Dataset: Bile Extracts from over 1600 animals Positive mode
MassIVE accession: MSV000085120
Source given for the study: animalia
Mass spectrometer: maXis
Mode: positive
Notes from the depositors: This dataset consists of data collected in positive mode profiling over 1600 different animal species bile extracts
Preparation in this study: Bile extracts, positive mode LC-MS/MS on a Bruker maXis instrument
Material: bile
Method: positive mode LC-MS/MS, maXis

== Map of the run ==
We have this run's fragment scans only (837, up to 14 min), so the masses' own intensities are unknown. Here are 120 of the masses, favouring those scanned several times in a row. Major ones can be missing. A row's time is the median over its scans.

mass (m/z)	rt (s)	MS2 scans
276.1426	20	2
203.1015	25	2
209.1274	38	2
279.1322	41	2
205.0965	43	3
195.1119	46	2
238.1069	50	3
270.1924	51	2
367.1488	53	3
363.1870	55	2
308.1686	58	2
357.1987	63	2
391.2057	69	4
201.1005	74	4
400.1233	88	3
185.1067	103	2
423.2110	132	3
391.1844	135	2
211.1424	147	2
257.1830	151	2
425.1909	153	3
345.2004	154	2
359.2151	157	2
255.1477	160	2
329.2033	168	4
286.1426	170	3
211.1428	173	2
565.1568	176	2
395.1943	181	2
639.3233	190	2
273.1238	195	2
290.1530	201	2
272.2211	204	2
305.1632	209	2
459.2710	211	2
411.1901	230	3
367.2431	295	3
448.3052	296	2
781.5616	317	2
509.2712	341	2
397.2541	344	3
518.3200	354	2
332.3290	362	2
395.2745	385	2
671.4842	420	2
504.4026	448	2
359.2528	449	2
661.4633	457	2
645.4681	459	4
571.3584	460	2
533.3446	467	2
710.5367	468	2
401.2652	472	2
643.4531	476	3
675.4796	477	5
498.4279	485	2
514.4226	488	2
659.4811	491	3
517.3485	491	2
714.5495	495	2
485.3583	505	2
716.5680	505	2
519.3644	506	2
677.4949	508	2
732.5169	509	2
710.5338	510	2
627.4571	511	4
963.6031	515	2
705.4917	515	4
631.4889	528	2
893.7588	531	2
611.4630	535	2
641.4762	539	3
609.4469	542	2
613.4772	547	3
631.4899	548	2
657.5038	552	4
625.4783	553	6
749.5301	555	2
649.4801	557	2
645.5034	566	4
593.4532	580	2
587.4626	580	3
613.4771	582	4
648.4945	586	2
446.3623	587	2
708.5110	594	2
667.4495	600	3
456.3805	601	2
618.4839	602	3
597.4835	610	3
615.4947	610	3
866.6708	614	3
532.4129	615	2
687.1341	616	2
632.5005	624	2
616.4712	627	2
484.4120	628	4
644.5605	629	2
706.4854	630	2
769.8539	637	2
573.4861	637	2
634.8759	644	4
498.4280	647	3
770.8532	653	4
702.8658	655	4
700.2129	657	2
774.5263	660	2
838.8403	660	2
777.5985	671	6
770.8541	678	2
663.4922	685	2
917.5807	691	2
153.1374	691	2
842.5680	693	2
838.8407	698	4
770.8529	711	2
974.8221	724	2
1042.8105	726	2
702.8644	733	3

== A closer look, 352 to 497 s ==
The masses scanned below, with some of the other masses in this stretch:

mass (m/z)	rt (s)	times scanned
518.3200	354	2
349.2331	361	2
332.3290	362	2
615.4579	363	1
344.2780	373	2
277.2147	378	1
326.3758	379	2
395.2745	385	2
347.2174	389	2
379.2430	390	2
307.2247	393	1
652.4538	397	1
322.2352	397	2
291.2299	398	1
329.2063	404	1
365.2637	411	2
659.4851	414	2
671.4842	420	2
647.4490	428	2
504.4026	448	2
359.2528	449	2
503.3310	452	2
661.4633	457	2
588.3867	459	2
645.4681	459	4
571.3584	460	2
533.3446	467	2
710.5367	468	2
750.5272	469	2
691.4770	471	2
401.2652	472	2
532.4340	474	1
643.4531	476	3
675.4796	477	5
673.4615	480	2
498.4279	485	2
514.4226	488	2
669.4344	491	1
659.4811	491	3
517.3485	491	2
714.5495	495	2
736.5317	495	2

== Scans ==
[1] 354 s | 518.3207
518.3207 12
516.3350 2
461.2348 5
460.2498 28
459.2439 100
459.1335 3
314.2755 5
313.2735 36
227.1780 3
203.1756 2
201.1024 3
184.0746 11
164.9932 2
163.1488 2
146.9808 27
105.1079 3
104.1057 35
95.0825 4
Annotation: [M+Na]+ of LPC 16:0, C24H50NO7P. (p = 0.94).
Peak formulas, by exact mass:
- 518.3207 = C24H50NNaO7P+ precursor
- 459.2439 = C21H41NaO7P+
- 313.2735 = C19H37O3+
- 184.0746 = C12H10NO+
- 146.9808 = C2H5NaO4P+
- 104.1057 = C5H14NO+

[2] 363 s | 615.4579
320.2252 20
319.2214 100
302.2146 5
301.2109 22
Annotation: The ion is C36H64NaO6+. (p = 0.96). Likely class: Fatty Acyls.
Peak formulas, by exact mass:
- 301.2109 = C18H30NaO2+

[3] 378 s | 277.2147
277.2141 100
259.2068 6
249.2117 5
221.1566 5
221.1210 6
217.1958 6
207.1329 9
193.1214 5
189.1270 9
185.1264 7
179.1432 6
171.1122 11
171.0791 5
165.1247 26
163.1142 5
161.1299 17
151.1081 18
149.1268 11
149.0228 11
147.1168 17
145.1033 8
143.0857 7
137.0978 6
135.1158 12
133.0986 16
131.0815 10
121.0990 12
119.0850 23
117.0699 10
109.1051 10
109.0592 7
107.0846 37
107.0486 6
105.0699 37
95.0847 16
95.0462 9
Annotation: The ion is C18H29O2+. (p = 0.99).
Peak formulas, by exact mass:
- 277.2141 = C18H29O2+ precursor
- 193.1214 = C12H17O2+
- 189.1270 = C13H17O+
- 179.1432 = C12H19O+
- 165.1247 = C11H17O+
- 161.1299 = C12H17+
- 147.1168 = C11H15+
- 143.0857 = C11H11+
- 135.1158 = C10H15+
- 121.0990 = C9H13+
- 119.0850 = C9H11+
- 117.0699 = C9H9+
- 107.0846 = C8H11+
- 107.0486 = C7H7O+
- 105.0699 = C8H9+
- 95.0847 = C7H11+

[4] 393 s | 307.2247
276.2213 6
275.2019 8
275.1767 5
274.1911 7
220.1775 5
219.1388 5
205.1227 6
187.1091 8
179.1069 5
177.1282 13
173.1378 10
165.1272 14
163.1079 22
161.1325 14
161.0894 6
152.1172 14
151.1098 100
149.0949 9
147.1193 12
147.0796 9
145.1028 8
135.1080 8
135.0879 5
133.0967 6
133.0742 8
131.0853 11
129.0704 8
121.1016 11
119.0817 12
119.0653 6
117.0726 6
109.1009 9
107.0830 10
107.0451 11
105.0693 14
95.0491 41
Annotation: The ion is C19H31O3+. (p = 0.99).
Peak formulas, by exact mass:
- 205.1227 = C13H17O2+
- 179.1069 = C11H15O2+
- 165.1272 = C11H17O+
- 161.1325 = C12H17+
- 151.1098 = C10H15O+
- 149.0949 = C10H13O+
- 147.0796 = C10H11O+
- 131.0853 = C10H11+
- 129.0704 = C10H9+
- 121.1016 = C9H13+
- 109.1009 = C8H13+
- 105.0693 = C8H9+
- 95.0491 = C6H7O+
Ranked candidates for C19H30O3 [M+H]+:
- CCC=CCC1C(=O)C=CC1CCCCCCCC(=O)OC, p=0.13
- methyl 9-(5-pentylfuran-2-yl)non-8-enoate, CCCCCc1ccc(C=CCCCCCCC(=O)OC)o1, p=0.08
- CCCC=CC1=C(CCCCCCCC(=O)OC)C(=O)CC1, p=0.06
- not listed, p=0.73

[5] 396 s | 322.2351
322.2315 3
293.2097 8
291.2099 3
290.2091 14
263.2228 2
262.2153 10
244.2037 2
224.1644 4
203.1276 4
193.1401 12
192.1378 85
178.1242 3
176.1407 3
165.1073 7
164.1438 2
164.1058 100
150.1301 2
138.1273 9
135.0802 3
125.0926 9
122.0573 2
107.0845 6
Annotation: The ion is C19H32NO3+. (p = 0.93).
Peak formulas, by exact mass:
- 293.2097 = C18H29O3+
- 290.2091 = C18H28NO2+
- 262.2153 = C17H28NO+
- 192.1378 = C12H18NO+
- 164.1058 = C10H14NO+
- 138.1273 = C9H16N+
- 107.0845 = C8H11+

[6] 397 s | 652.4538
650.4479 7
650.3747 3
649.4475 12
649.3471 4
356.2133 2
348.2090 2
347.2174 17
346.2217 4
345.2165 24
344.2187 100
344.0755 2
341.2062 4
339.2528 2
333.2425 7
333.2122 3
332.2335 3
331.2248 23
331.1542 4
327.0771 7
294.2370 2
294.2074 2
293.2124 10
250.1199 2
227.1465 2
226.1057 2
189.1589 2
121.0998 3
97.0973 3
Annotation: Ranked ion formulas (unconfirmed): C33H67NO9P+ 0.23; C40H62NO6+ 0.12.

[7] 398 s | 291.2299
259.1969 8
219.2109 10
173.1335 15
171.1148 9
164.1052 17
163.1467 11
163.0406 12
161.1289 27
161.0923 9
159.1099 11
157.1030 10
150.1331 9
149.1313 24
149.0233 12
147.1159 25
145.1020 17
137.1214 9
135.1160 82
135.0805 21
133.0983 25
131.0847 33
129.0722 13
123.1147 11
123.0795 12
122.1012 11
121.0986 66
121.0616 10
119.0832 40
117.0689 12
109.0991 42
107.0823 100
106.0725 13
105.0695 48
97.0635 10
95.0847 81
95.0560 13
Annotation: Tentative composition C19H31O2+. (p = 0.80).
Peak formulas, by exact mass:
- 219.2109 = C16H27+
- 163.1467 = C12H19+
- 149.1313 = C11H17+
- 147.1159 = C11H15+
- 135.1160 = C10H15+
- 135.0805 = C9H11O+
- 131.0847 = C10H11+
- 123.1147 = C9H15+
- 123.0795 = C8H11O+
- 119.0832 = C9H11+
- 117.0689 = C9H9+
- 109.0991 = C8H13+
- 105.0695 = C8H9+
- 97.0635 = C6H9O+
- 95.0847 = C7H11+

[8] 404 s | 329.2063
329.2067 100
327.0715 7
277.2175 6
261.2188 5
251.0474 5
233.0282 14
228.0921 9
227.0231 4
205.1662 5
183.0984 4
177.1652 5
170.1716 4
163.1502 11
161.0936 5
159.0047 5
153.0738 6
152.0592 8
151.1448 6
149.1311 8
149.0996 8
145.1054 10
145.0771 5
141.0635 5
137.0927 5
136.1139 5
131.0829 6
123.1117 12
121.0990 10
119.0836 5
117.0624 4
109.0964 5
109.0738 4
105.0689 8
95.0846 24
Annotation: Tentative composition C21H29O3+. A better scan would help confirm this.

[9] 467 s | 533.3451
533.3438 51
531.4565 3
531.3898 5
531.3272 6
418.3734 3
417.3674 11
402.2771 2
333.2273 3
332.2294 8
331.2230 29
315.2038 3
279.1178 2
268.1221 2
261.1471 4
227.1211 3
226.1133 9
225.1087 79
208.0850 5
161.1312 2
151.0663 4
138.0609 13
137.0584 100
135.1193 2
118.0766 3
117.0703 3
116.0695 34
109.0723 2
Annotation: C29H50NaO7+; most likely C29H50O7 as [M+Na]+. No structure assigned. A better scan would help confirm this. (p = 0.72).
Peak formulas, by exact mass:
- 533.3438 = C29H50NaO7+ precursor
- 261.1471 = C16H21O3+
- 137.0584 = C8H9O2+

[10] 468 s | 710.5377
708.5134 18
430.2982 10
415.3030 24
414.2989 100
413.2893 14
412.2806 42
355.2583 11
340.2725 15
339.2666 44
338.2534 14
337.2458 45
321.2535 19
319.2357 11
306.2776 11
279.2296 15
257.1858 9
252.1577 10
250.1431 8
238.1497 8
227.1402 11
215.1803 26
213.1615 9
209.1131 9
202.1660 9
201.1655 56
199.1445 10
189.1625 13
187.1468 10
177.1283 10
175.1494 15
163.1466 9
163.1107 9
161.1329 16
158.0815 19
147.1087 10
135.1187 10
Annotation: Tentative composition C44H72NO6+. A better scan would help confirm this. (p = 0.61).
Peak formulas, by exact mass:
- 414.2989 = C26H40NO3+
- 413.2893 = C23H41O6+
- 412.2806 = C26H38NO3+
- 355.2583 = C24H35O2+
- 339.2666 = C24H35O+
- 338.2534 = C16H36NO6+
- 321.2535 = C24H33+
- 306.2776 = C20H36NO+
- 279.2296 = C18H31O2+
- 257.1858 = C18H25O+
- 252.1577 = C14H22NO3+
- 250.1431 = C14H20NO3+
- 227.1402 = C16H19O+
- 213.1615 = C16H21+
- 189.1625 = C14H21+
- 187.1468 = C14H19+
- 163.1466 = C12H19+
- 163.1107 = C11H15O+
- 161.1329 = C12H17+
- 158.0815 = C7H12NO3+
Ranked candidates for C44H71NO6 [M+H]+:
- CCC=CCC=CCC=CCCCCCCCC(=O)OC1CCC2(C)C(CCC3C2CC(O)C2(C)C(C(C)CCC(=O)NCC(=O)O)CCC32)C1, p=0.36
- not listed, p=0.64

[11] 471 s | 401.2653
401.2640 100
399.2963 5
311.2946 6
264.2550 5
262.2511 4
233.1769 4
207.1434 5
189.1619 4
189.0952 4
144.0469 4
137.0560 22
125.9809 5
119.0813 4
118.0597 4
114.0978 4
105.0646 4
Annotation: The ion is C23H38NaO4+. This ion alone may not settle the call.

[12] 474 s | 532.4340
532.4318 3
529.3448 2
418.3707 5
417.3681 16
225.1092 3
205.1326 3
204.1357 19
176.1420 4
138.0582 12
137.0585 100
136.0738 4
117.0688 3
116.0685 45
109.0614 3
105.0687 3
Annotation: Tentative composition C33H58NO4+. (p = 0.60).
Peak formulas, by exact mass:
- 532.4318 = C33H58NO4+ precursor
- 417.3681 = C28H49O2+
- 204.1357 = C13H18NO+
- 137.0585 = C8H9O2+
- 116.0685 = C5H10NO2+

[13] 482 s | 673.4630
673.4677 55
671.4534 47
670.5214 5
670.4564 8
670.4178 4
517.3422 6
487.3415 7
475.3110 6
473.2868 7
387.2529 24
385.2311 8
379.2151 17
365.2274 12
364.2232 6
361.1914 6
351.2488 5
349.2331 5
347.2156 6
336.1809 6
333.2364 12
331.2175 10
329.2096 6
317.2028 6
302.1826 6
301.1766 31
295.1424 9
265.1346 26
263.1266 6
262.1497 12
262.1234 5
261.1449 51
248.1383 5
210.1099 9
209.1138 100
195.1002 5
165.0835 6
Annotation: Tentative composition C40H65O8+. (p = 0.63).
Peak formulas, by exact mass:
- 673.4677 = C40H65O8+ precursor
- 487.3415 = C30H47O5+
- 473.2868 = C28H41O6+
- 387.2529 = C24H35O4+
- 385.2311 = C24H33O4+
- 361.1914 = C28H25+
- 351.2488 = C21H35O4+
- 349.2331 = C21H33O4+
- 329.2096 = C21H29O3+
- 301.1766 = C19H25O3+
- 263.1266 = C15H19O4+
- 261.1449 = C16H21O3+
- 209.1138 = C12H17O3+
- 195.1002 = C11H15O3+

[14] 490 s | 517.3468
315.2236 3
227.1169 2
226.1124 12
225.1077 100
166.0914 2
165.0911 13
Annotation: Ranked ion formulas (unconfirmed): C26H49N2O8+ 0.13.

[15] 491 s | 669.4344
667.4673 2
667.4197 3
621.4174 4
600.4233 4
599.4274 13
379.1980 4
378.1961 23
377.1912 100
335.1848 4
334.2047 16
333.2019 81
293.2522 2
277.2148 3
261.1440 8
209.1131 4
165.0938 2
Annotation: Tentative composition C40H61O8+. (p = 0.55).
Peak formulas, by exact mass:
- 599.4274 = C37H59O6+
- 377.1912 = C21H29O6+
- 333.2019 = C20H29O4+

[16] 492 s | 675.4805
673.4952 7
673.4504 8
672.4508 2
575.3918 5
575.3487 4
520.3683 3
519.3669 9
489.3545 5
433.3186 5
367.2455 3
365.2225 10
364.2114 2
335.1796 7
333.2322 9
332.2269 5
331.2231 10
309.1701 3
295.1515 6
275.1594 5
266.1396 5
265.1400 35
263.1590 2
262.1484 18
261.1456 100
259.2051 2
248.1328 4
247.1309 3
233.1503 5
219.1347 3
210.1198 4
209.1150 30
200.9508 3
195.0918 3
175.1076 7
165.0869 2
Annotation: Tentative composition C38H68NaO8+. (p = 0.67).
Peak formulas, by exact mass:
- 575.3918 = C32H56NaO7+
- 575.3487 = C31H52NaO8+
- 275.1594 = C15H24NaO3+
- 175.1076 = C10H16NaO+

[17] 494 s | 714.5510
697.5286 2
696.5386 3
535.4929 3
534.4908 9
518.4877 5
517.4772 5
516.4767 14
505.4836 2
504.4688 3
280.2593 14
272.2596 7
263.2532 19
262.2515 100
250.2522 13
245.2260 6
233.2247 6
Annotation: A weak lead: HexCer 34:2;O3, C40H75NO9, [M+H]+. (p = 0.53).
Peak formulas, by exact mass:
- 518.4877 = C34H64NO2+
- 516.4767 = C34H62NO2+
- 280.2593 = C18H34NO+
- 262.2515 = C18H32N+
- 250.2522 = C17H32N+
- 245.2260 = C18H29+
- 233.2247 = C17H29+

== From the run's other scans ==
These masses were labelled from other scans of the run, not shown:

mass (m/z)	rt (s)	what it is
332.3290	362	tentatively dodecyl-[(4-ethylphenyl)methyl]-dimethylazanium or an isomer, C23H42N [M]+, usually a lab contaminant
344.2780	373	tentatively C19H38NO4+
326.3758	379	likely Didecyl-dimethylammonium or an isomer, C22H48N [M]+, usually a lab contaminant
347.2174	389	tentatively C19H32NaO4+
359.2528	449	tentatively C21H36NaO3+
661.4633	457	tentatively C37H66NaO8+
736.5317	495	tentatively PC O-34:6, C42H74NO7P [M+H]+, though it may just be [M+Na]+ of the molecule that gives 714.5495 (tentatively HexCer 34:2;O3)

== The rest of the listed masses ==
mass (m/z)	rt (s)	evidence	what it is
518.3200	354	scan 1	LPC 16:0, C24H50NO7P [M+Na]+
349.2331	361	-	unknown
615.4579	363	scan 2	C36H64NaO6+
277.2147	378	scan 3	C18H29O2+
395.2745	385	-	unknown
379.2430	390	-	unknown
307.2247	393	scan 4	C19H31O3+
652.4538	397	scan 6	unknown
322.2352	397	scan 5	C19H32NO3+
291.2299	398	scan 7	tentatively C19H31O2+
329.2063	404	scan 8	tentatively C21H29O3+
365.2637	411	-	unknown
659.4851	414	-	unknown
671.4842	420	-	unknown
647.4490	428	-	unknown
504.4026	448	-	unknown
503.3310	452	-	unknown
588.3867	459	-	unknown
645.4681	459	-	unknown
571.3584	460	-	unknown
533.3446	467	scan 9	probably C29H50O7 [M+Na]+
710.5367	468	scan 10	tentatively C44H72NO6+
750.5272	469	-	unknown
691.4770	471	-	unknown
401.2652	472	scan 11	probably C23H38NaO4+
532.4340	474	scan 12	tentatively C33H58NO4+
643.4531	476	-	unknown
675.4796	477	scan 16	tentatively C38H68NaO8+
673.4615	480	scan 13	tentatively C40H65O8+
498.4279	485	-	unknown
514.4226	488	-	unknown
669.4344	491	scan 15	tentatively C40H61O8+
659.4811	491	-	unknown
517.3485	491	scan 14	unknown
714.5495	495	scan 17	tentatively HexCer 34:2;O3, C40H75NO9 [M+H]+